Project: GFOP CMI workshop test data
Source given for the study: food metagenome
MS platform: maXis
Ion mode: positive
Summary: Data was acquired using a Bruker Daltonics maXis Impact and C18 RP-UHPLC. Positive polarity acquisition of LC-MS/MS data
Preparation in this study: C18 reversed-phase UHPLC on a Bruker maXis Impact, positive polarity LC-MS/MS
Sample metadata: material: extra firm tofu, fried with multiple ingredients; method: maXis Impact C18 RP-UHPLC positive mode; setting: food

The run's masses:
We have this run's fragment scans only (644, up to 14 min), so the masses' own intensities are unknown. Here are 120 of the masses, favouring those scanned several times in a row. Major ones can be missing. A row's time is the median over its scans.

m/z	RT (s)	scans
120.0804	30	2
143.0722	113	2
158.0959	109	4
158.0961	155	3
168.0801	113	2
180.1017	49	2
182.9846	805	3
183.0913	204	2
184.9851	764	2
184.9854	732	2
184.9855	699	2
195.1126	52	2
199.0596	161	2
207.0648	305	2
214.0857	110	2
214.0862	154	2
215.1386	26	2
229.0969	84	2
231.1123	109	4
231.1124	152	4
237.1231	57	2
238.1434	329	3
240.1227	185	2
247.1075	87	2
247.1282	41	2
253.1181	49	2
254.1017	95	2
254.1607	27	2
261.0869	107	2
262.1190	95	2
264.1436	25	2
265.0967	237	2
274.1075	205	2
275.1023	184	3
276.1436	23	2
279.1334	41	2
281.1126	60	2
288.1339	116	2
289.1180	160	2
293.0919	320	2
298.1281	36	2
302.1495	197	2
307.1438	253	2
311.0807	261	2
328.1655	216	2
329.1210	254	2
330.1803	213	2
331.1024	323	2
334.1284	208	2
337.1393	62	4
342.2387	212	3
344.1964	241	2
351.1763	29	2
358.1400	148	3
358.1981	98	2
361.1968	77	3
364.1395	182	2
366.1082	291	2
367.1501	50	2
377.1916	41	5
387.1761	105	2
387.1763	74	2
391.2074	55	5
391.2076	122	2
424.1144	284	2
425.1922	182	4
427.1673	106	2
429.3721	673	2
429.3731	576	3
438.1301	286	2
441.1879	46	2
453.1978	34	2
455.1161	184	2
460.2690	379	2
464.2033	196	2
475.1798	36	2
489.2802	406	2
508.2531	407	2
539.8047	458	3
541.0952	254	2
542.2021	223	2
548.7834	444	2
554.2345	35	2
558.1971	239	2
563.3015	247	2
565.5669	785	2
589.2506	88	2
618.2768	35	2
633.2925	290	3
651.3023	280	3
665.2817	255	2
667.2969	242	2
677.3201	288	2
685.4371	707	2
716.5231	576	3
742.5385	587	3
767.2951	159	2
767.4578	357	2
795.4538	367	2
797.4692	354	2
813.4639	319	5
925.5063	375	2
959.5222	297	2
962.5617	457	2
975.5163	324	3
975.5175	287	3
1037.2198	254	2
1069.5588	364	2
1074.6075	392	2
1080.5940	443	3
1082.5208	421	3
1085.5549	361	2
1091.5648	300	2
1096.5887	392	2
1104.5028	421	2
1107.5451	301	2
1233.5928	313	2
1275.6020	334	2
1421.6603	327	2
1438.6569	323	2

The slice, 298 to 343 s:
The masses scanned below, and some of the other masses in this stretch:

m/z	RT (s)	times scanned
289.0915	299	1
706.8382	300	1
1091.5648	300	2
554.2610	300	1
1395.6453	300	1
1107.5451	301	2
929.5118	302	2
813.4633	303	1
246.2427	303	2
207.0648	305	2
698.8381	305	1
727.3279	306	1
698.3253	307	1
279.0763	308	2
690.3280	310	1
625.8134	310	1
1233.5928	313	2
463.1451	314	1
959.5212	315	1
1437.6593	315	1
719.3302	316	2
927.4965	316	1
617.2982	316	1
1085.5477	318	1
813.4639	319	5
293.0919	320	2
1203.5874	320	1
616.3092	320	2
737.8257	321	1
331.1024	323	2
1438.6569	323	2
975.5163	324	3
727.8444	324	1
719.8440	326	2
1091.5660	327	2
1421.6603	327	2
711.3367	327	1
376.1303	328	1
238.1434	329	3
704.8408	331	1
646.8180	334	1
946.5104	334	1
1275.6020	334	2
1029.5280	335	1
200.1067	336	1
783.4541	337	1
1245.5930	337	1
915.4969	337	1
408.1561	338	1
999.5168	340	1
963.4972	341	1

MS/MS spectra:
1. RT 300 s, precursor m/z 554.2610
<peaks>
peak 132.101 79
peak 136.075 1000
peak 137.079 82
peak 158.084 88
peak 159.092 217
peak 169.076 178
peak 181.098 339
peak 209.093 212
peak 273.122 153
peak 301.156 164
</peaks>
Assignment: Small ions: 159.092 C10H11N2+, 136.075 C8H10NO+, 132.101 C6H14NO2+.

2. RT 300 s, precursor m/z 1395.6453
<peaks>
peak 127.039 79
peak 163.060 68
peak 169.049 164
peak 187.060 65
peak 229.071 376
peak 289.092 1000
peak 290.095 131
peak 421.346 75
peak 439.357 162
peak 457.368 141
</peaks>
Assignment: Small ions: 169.049 C8H9O4+, 163.060 C6H11O5+, 127.039 C6H7O3+.

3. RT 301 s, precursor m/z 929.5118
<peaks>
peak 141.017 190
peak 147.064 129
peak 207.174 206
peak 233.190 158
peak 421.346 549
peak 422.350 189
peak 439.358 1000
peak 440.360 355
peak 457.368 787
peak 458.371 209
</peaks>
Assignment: Ion formula C47H77O18+; adduct and structure open. Class: Prenol lipids.
Peak assignments:
  457.368 = C30H49O3+
  421.346 = C30H45O+
  233.190 = C16H25O+
  207.174 = C14H23O+
  147.064 = C6H11O4+
  141.017 = C6H5O4+

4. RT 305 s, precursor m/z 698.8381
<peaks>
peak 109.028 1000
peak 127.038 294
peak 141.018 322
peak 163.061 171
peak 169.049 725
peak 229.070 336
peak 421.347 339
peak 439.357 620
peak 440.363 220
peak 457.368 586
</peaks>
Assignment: Small ions: 127.038 C6H7O3+, 109.028 C6H5O2+.

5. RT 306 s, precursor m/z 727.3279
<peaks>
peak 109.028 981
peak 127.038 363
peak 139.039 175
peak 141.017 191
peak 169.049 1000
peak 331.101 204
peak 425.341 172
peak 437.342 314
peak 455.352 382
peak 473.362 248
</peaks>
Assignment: Small ions: 127.038 C6H7O3+, 109.028 C6H5O2+.

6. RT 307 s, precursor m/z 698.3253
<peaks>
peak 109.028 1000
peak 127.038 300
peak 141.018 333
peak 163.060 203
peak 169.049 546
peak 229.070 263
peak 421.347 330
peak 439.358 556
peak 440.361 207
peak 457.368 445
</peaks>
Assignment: Small ions: 169.049 C8H9O4+, 141.018 C6H5O4+, 109.028 C6H5O2+.

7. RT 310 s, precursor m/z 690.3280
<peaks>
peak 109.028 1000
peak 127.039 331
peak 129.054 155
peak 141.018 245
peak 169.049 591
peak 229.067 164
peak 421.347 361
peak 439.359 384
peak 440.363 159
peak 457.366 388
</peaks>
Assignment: Small ions: 169.049 C8H9O4+, 141.018 C6H5O4+, 127.039 C6H7O3+, 109.028 C6H5O2+.

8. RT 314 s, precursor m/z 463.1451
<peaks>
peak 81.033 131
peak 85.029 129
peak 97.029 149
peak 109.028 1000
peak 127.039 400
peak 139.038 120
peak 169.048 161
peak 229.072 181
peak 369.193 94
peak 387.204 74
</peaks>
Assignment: Small ions: 127.039 C6H7O3+, 109.028 C6H5O2+, 97.029 C5H5O2+, 81.033 C5H5O+. Tentative formulas, best first: C20H23N4O9+ 0.34.

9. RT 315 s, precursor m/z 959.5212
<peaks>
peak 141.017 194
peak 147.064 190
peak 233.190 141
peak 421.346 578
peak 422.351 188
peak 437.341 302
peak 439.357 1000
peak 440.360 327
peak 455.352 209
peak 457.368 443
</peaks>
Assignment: Tentatively CC1OC(OC2C(OC3C(OC4CCC5(C)C(CCC6(C)C5CC=C5C7CC(C)(CO)CC(O)C7(C)CCC56C)C4(C)CO)OC(C(=O)O)C(O)C3O)OC(CO)C(O)C2O)C(O)C(O)C1O or a related isomer (C48H78O19, [M+H]+).
Candidates for C48H78O19 [M+H]+, with the chance of each:
  CC1OC(OC2C(OC3C(OC4CCC5(C)C(CCC6(C)C5CC=C5C7CC(C)(CO)CC(O)C7(C)CCC56C)C4(C)CO)OC(C(=O)O)C(O)C3O)OC(CO)C(O)C2O)C(O)C(O)C1O: 0.26
  soyasaponin A3, CC1OC(OC2C(OC3C(OC4CCC5(C)C(CCC6(C)C5CC=C5C7CC(C)(C)C(O)C(O)C7(C)CCC56C)C4(C)CO)OC(C(=O)O)C(O)C3O)OC(CO)C(O)C2O)C(O)C(O)C1O: 0.11
  CC1OC(OC2C(OC3C(OC4CCC5(C)C(CCC6(C)C5CC=C5C7CC(C)(CO)C(C)C(O)C7(C)CCC56C)C4CO)OC(C(=O)O)C(O)C3O)OC(CO)C(O)C2O)C(O)C(O)C1O: 0.05
  not listed: 0.58
Peak assignments:
  457.368 = C30H49O3+
  455.352 = C30H47O3+
  439.357 = C30H47O2+
  437.341 = C30H45O2+
  421.346 = C30H45O+
  233.190 = C16H25O+
  147.064 = C6H11O4+

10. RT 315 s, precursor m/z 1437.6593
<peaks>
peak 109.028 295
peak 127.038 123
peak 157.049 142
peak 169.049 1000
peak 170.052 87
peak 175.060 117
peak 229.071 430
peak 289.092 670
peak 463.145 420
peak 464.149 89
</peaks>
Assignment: Small ions: 157.049 C7H9O4+, 109.028 C6H5O2+.

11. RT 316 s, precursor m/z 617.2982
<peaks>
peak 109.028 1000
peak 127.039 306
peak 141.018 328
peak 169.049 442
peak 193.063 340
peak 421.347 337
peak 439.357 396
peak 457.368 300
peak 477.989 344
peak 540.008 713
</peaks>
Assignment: Small ions: 141.018 C6H5O4+, 109.028 C6H5O2+.

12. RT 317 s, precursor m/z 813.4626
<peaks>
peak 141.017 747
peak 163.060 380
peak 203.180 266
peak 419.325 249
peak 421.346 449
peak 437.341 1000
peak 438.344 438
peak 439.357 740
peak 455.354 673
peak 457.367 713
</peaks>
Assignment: Tentatively Kudzusaponin SA1, CC1(C)CC2C3=CCC4C5(C)CCC(OC6OC(C(=O)O)C(O)C(O)C6OC6OC(CO)C(O)C(O)C6O)C(C)(CO)C5CCC4(C)C3(C)CCC2(C)C(O)C1O or a related isomer (C42H68O15, [M+H]+).
Candidates for C42H68O15 [M+H]+, with the chance of each:
  Kudzusaponin SA1, CC1(C)CC2C3=CCC4C5(C)CCC(OC6OC(C(=O)O)C(O)C(O)C6OC6OC(CO)C(O)C(O)C6O)C(C)(CO)C5CCC4(C)C3(C)CCC2(C)C(O)C1O: 0.13
  CC1(CO)CCC2(CO)C(O)CC3(C)C(=CCC4C5(C)CCC(OC6OC(C(=O)O)C(O)C(OC7OC(CO)C(O)C(O)C7O)C6O)C(C)(C)C5CCC43C)C2C1: 0.08
  not listed: 0.79
Peak assignments:
  457.367 = C30H49O3+
  439.357 = C30H47O2+
  437.341 = C30H45O2+
  421.346 = C30H45O+
  203.180 = C15H23+
  163.060 = C6H11O5+
  141.017 = C6H5O4+

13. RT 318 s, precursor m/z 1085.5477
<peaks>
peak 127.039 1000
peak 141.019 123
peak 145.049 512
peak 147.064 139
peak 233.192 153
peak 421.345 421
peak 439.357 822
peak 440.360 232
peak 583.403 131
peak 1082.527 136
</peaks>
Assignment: Tentatively CC1=C(O)C(=O)CC(OC2CC(C)(C)CC3C4=CCC5C6(C)CCC(OC7OC(C(=O)O)C(O)C(O)C7OC7OC(CO)C(O)C(O)C7OC7OC(CO)C(O)C(O)C7O)C(C)(CO)C6CCC5(C)C4(C)CCC23C)O1 or a related isomer (C54H84O22, [M+H]+).
Peak assignments:
  439.357 = C30H47O2+
  421.345 = C30H45O+
  145.049 = C6H9O4+
  141.019 = C6H5O4+
  127.039 = C6H7O3+

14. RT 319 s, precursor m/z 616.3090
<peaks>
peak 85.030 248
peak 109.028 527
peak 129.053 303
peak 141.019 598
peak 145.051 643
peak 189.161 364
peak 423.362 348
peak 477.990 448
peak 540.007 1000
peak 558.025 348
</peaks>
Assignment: Small ions: 145.051 C7H5N4+, 109.028 C6H5O2+.

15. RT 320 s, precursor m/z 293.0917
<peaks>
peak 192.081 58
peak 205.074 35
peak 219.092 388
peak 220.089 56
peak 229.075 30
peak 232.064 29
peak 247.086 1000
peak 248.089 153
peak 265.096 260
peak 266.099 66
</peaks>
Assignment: Likely formula C17H12N2O3 ([M+H]+, ion C17H13N2O3+).
Candidates for C17H12N2O3 [M+H]+, with the chance of each:
  Cc1ccc(-c2nc(C(=O)O)cc3c2[nH]c2ccccc23)o1 (in silico): 0.17
  O=C(O)Cc1c2ccccc2n2c1[nH]c(=O)c1ccccc12: 0.06
  not listed: 0.77
Peak assignments:
  265.096 = C16H13N2O2+
  247.086 = C16H11N2O+
  219.092 = C15H11N2+
  192.081 = C14H10N+

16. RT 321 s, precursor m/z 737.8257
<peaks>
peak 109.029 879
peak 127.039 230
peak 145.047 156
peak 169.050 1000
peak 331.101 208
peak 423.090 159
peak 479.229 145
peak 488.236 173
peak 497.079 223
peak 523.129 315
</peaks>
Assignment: Small ions: 127.039 C6H7O3+, 109.029 C6H5O2+.

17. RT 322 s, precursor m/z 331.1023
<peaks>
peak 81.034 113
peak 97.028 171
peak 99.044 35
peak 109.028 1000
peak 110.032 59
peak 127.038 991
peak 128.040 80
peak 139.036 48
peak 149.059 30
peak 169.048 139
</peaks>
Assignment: Ion formula C14H19O9+; adduct and structure open. Class: Carboxylic acids and derivatives.
Candidates for C14H20O10 [M+H-H2O]+, with the chance of each:
  CC(=O)OCC1OC(O)C(OC(C)=O)C(OC(C)=O)C1OC(C)=O: 0.18
  not listed: 0.82
Peak assignments:
  169.048 = C8H9O4+
  127.038 = C6H7O3+
  109.028 = C6H5O2+
  97.028 = C5H5O2+
  81.034 = C5H5O+

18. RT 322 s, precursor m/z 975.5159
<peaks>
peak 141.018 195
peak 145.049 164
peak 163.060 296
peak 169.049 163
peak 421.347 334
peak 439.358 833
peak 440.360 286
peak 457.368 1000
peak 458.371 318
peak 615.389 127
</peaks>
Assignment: Likely formula C48H78O20 ([M+H]+, ion C48H79O20+).
Peak assignments:
  615.389 = C36H55O8+
  457.368 = C30H49O3+
  439.358 = C30H47O2+
  421.347 = C30H45O+
  169.049 = C8H9O4+
  163.060 = C6H11O5+
  145.049 = C6H9O4+
  141.018 = C6H5O4+

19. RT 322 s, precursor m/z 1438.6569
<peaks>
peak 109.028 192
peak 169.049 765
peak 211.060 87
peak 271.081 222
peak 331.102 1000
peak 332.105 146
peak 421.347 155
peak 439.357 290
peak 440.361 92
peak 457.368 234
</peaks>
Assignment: Small ions: 169.049 C8H9O4+, 109.028 C6H5O2+.

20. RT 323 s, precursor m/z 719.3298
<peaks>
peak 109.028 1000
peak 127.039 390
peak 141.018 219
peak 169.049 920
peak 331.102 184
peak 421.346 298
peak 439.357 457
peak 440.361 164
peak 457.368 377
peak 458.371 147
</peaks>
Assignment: Small ions: 127.039 C6H7O3+, 109.028 C6H5O2+.

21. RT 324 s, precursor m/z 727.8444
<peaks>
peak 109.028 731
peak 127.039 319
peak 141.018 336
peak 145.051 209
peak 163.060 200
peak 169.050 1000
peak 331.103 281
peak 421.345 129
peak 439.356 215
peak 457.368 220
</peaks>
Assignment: Small ions: 141.018 C6H5O4+, 127.039 C6H7O3+, 109.028 C6H5O2+.

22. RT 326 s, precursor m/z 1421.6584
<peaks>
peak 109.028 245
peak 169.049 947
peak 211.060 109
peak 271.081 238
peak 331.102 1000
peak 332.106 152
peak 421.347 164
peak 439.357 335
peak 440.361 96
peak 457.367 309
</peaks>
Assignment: Small ions: 109.028 C6H5O2+.

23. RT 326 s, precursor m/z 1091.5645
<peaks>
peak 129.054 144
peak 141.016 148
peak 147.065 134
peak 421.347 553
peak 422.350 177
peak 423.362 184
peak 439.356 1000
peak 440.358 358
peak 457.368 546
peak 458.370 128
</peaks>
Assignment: Likely formula C53H86O23 ([M+H]+, ion C53H87O23+).
Candidates for C53H86O23 [M+H]+, with the chance of each:
  Kudzusaponin SA3, CC1OC(OC2C(OC3C(OC4CCC5(C)C(CCC6(C)C5CC=C5C7CC(C)(C)C(O)C(OC8OCC(O)C(O)C8O)C7(C)CCC56C)C4(C)CO)OC(C(=O)O)C(O)C3O)OC(CO)C(O)C2O)C(O)C(O)C1O: 0.16
  not listed: 0.84
Peak assignments:
  457.368 = C30H49O3+
  439.356 = C30H47O2+
  423.362 = C30H47O+
  421.347 = C30H45O+
  147.065 = C6H11O4+
  129.054 = C6H9O3+

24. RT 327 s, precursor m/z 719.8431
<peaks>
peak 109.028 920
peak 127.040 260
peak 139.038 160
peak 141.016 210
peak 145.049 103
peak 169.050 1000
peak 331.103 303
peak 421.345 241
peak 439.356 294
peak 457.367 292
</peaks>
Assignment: Small ions: 139.038 C7H7O3+, 109.028 C6H5O2+.

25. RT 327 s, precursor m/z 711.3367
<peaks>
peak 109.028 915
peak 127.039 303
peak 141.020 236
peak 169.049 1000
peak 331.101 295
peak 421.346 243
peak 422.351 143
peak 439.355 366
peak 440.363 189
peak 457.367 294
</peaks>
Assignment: Small ions: 127.039 C6H7O3+, 109.028 C6H5O2+.

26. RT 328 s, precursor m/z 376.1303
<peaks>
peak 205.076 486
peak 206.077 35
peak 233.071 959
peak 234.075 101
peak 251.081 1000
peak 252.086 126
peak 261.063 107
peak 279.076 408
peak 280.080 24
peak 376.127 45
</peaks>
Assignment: Tentative composition C21H18N3O4+.
Candidates for C21H17N3O4 [M+H]+, with the chance of each:
  O=C(O)C1CCCN1C(=O)c1cc2c([nH]c3ccccc32)c(-c2ccoc2)n1 (in silico): 0.14
  not listed: 0.86
Peak assignments:
  376.127 = precursor
  279.076 = C16H11N2O3+
  251.081 = C15H11N2O2+
  233.071 = C15H9N2O+
  205.076 = C14H9N2+

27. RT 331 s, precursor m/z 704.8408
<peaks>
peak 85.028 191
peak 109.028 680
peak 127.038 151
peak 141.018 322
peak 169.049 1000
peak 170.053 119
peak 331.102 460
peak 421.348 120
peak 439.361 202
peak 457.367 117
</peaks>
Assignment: Small ions: 141.018 C6H5O4+, 109.028 C6H5O2+, 85.028 C4H5O2+.

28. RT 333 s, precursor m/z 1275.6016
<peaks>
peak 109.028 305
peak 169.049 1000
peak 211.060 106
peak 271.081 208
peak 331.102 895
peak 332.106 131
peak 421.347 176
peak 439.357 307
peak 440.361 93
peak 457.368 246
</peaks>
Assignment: [M+H]+ of C61H94O28; probably Soyasaponin Af, CC(=O)OCC1OC(OC2C(O)COC(OC3C(O)C(C)(C)CC4C5=CCC6C7(C)CCC(OC8OC(C(=O)O)C(O)C(O)C8OC8OC(CO)C(O)C(O)C8O)C(C)(CO)C7CCC6(C)C5(C)CCC43C)C2O)C(OC(C)=O)C(OC(C)=O)C1OC(C)=O or a near isomer. Class: Organooxygen compounds.
Peak assignments:
  457.368 = C30H49O3+
  439.357 = C30H47O2+
  421.347 = C30H45O+
  331.102 = C14H19O9+
  271.081 = C12H15O7+
  211.060 = C10H11O5+
  169.049 = C8H9O4+
  109.028 = C6H5O2+

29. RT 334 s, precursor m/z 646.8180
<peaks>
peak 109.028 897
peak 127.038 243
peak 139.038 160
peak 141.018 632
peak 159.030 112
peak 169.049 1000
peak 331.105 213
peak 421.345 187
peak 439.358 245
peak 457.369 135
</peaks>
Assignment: Small ions: 127.038 C6H7O3+, 109.028 C6H5O2+.

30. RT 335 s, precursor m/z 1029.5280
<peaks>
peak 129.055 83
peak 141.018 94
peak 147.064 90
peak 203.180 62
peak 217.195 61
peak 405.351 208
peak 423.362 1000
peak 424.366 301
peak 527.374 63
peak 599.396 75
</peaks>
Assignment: Pisumsaponin I, CC1OC(OC2C(OC3C(OC4CCC5(C)C(CCC6(C)C5CC=C5C7CC(C)(C)CC(OC(=O)CC(=O)O)C7(C)CCC56C)C4(C)CO)OC(C(=O)O)C(O)C3O)OC(CO)C(O)C2O)C(O)C(O)C1O or a close isomer (C51H80O21, [M+H]+).
Peak assignments:
  599.396 = C29H59O12+
  423.362 = C30H47O+
  405.351 = C30H45+
  217.195 = C16H25+
  147.064 = C6H11O4+
  141.018 = C6H5O4+
  129.055 = C6H9O3+

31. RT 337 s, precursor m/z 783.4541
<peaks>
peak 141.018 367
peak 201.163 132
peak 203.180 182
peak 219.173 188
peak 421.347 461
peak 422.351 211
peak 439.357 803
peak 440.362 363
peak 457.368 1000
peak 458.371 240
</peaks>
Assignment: Likely formula C41H66O14 ([M+H]+, ion C41H67O14+).
Peak assignments:
  457.368 = C30H49O3+
  439.357 = C30H47O2+
  421.347 = C30H45O+
  219.173 = C15H23O+
  203.180 = C15H23+
  201.163 = C15H21+
  141.018 = C6H5O4+

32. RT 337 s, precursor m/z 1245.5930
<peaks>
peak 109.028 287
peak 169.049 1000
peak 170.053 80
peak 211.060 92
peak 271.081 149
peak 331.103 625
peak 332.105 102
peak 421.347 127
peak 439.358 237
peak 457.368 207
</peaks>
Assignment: Tentatively Soyasaponin Ah, CC(=O)OCC1OC(OC2C(O)COC(OC3C(O)C(C)(C)CC4C5=CCC6C7(C)CCC(OC8OC(C(=O)O)C(O)C(O)C8OC8OCC(O)C(O)C8O)C(C)(CO)C7CCC6(C)C5(C)CCC43C)C2O)C(OC(C)=O)C(OC(C)=O)C1OC(C)=O or a related isomer (C60H92O27, [M+H]+).
Peak assignments:
  457.368 = C30H49O3+
  421.347 = C30H45O+
  331.103 = C14H19O9+
  271.081 = C12H15O7+
  211.060 = C10H11O5+
  169.049 = C8H9O4+
  109.028 = C6H5O2+

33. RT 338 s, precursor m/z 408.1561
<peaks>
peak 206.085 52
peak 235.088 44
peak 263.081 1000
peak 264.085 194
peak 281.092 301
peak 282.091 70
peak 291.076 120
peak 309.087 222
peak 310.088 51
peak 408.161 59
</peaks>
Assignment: Likely formula C22H21N3O5 ([M+H]+, ion C22H22N3O5+).
Candidates for C22H21N3O5 [M+H]+, with the chance of each:
  CC(C)C(NC(=O)c1cc2c([nH]c3ccccc32)c(-c2ccc(CO)o2)n1)C(=O)O (in silico): 0.23
  not listed: 0.77
Peak assignments:
  309.087 = C17H13N2O4+
  291.076 = C17H11N2O3+
  282.091 = C20H12NO+
  281.092 = C16H13N2O3+
  263.081 = C16H11N2O2+

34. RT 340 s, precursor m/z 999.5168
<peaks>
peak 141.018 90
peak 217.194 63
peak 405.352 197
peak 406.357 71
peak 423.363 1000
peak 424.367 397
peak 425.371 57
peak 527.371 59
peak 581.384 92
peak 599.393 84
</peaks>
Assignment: Likely formula C50H78O20 ([M+H]+, ion C50H79O20+).
Peak assignments:
  599.393 = C36H55O7+
  581.384 = C36H53O6+
  423.363 = C30H47O+
  217.194 = C16H25+
  141.018 = C6H5O4+

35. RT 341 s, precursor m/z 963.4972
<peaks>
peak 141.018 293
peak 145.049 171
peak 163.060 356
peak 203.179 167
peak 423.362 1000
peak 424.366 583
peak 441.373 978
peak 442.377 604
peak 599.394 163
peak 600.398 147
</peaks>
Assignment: Small ions: 163.060 C6H11O5+, 141.018 C6H5O4+.

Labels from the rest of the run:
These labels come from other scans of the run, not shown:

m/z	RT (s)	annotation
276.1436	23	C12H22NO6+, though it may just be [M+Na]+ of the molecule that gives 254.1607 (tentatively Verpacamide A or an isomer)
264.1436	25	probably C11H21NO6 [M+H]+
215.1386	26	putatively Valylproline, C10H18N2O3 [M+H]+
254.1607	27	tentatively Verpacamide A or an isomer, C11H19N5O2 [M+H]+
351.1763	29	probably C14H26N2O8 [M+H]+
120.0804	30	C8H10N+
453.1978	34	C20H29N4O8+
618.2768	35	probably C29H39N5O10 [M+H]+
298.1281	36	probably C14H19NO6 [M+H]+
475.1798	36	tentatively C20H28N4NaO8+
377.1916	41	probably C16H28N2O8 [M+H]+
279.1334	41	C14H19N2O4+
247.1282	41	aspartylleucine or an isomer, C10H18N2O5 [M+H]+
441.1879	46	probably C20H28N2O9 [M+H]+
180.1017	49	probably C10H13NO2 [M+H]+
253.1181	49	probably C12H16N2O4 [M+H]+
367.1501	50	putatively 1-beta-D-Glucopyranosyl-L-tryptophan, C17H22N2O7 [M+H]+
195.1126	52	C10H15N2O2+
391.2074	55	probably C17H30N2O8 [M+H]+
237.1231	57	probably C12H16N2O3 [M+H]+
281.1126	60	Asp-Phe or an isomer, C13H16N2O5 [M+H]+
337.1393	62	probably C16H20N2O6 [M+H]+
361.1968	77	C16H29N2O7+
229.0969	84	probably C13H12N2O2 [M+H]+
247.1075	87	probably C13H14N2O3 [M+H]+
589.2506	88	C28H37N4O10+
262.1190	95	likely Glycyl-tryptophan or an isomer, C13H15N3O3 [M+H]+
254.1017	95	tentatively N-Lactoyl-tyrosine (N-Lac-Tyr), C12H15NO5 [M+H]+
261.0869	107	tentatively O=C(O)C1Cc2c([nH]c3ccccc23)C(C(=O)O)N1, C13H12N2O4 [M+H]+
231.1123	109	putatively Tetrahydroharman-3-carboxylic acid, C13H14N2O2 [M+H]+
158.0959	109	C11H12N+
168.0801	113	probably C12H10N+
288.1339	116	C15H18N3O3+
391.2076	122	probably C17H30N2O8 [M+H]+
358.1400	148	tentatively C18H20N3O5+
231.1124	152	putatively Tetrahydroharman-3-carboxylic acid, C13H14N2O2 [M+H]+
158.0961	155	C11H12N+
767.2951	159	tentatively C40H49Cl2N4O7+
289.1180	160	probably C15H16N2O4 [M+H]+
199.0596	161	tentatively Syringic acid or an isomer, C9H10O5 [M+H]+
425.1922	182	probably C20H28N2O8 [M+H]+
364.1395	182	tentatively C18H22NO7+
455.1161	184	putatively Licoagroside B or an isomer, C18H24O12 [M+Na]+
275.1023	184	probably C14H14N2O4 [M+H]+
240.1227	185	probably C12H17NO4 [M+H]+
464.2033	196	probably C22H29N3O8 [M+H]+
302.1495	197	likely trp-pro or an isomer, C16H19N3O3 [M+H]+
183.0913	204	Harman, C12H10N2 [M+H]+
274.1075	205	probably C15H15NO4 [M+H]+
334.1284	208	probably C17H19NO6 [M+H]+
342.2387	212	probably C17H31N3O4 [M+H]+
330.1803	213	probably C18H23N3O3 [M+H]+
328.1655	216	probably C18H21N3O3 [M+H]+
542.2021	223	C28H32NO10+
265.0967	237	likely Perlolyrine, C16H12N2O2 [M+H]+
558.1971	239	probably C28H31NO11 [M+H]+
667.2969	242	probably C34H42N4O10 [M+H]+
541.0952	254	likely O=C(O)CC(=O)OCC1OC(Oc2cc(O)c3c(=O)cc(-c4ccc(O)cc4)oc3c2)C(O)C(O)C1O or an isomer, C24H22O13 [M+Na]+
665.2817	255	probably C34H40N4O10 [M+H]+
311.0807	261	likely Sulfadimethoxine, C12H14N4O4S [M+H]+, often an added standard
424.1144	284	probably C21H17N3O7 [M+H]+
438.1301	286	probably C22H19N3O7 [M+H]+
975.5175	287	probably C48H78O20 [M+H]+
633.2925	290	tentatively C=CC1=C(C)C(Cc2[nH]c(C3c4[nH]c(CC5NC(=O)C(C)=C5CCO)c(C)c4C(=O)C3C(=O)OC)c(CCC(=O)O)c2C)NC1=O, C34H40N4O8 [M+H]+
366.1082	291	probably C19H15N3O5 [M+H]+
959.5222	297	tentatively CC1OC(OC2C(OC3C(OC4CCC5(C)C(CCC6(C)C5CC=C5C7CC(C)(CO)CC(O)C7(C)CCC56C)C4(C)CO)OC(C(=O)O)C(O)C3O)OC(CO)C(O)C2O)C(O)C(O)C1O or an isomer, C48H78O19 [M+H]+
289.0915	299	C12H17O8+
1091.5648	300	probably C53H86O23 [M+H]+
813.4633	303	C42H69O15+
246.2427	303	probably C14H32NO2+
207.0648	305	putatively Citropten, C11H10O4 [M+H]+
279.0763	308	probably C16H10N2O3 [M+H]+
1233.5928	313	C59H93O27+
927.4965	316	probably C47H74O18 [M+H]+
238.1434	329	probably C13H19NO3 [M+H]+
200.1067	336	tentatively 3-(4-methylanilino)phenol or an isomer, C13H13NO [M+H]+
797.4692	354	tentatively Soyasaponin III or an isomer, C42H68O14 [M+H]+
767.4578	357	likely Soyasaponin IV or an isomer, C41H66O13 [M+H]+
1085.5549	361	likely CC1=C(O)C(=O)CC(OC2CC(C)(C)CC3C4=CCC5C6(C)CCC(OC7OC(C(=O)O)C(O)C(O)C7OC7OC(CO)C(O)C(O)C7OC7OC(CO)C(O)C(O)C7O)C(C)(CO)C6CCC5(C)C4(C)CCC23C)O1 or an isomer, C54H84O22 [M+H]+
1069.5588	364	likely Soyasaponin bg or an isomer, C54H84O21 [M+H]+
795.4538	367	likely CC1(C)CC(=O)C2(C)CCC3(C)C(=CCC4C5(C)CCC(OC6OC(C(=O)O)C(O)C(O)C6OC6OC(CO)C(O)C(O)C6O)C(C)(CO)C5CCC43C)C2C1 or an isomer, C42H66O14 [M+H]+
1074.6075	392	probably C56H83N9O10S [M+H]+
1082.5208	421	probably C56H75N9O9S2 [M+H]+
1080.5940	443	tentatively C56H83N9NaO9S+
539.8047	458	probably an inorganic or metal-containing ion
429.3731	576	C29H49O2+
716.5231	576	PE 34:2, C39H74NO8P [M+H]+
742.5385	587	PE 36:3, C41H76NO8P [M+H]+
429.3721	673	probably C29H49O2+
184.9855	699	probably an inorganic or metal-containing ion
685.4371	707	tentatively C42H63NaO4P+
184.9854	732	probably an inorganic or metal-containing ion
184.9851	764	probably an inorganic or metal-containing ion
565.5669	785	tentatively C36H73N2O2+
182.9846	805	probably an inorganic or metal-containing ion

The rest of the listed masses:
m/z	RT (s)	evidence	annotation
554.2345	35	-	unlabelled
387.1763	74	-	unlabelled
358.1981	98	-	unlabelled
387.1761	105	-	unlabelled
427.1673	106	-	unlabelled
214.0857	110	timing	probably [M+H-NH3]+ of the molecule that gives 231.1123 (putatively Tetrahydroharman-3-carboxylic acid)
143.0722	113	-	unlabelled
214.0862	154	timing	probably [M+H-NH3]+ of the molecule that gives 231.1124 (putatively Tetrahydroharman-3-carboxylic acid)
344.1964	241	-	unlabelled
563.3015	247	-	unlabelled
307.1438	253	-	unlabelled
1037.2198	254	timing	probably [2M+H]+ of the molecule that gives 541.0952 (C24H22O13)
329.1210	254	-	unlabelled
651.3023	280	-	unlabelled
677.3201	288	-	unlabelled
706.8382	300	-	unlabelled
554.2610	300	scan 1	unlabelled
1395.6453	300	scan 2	unlabelled
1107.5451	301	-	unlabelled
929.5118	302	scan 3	C47H77O18+
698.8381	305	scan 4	unlabelled
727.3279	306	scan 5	unlabelled
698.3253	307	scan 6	unlabelled
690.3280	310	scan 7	unlabelled
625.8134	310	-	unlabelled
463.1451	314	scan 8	unlabelled
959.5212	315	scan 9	tentatively CC1OC(OC2C(OC3C(OC4CCC5(C)C(CCC6(C)C5CC=C5C7CC(C)(CO)CC(O)C7(C)CCC56C)C4(C)CO)OC(C(=O)O)C(O)C3O)OC(CO)C(O)C2O)C(O)C(O)C1O or an isomer, C48H78O19 [M+H]+
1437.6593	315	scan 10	unlabelled
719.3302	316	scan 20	unlabelled
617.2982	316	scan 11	unlabelled
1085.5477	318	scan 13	tentatively CC1=C(O)C(=O)CC(OC2CC(C)(C)CC3C4=CCC5C6(C)CCC(OC7OC(C(=O)O)C(O)C(O)C7OC7OC(CO)C(O)C(O)C7OC7OC(CO)C(O)C(O)C7O)C(C)(CO)C6CCC5(C)C4(C)CCC23C)O1 or an isomer, C54H84O22 [M+H]+
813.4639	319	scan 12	tentatively Kudzusaponin SA1 or an isomer, C42H68O15 [M+H]+
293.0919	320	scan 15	probably C17H12N2O3 [M+H]+
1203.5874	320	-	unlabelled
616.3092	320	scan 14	unlabelled
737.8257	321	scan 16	unlabelled
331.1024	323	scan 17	C14H19O9+
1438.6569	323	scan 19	unlabelled
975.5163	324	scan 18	probably C48H78O20 [M+H]+
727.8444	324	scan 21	unlabelled
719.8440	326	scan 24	unlabelled
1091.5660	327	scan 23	probably C53H86O23 [M+H]+
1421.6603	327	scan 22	unlabelled
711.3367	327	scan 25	unlabelled
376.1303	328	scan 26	tentatively C21H18N3O4+
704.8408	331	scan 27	unlabelled
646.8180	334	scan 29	unlabelled
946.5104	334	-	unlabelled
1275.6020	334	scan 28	likely Soyasaponin Af or an isomer, C61H94O28 [M+H]+
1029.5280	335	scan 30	Pisumsaponin I or an isomer, C51H80O21 [M+H]+
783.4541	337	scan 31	probably C41H66O14 [M+H]+
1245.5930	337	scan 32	tentatively Soyasaponin Ah or an isomer, C60H92O27 [M+H]+
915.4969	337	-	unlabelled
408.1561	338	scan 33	probably C22H21N3O5 [M+H]+
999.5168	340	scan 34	probably C50H78O20 [M+H]+
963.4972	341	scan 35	unlabelled
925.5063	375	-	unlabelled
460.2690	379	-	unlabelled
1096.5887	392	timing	probably [M+Na]+ of the molecule that gives 1074.6075 (C56H83N9O10S)
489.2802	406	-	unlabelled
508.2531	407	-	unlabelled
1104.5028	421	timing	probably [M+Na]+ of the molecule that gives 1082.5208 (C56H75N9O9S2)
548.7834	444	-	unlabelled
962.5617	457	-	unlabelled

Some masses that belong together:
- At 109 s, 2 masses probably come from one molecule, putatively Tetrahydroharman-3-carboxylic acid (C13H14N2O2): 231.1123 [M+H]+ and 214.0857 [M+H-NH3]+.
- At 152 s, 2 masses probably come from one molecule, putatively Tetrahydroharman-3-carboxylic acid (C13H14N2O2): 231.1124 [M+H]+ and 214.0862 [M+H-NH3]+.
- At 254 s, 2 masses probably come from one molecule, likely O=C(O)CC(=O)OCC1OC(Oc2cc(O)c3c(=O)cc(-c4ccc(O)cc4)oc3c2)C(O)C(O)C1O or an isomer (C24H22O13): 541.0952 [M+Na]+ and 1037.2198 [2M+H]+.
- At 392 s, 2 masses probably come from one molecule, C56H83N9O10S: 1074.6075 [M+H]+ and 1096.5887 [M+Na]+.
- At 421 s, 2 masses probably come from one molecule, C56H75N9O9S2: 1082.5208 [M+H]+ and 1104.5028 [M+Na]+.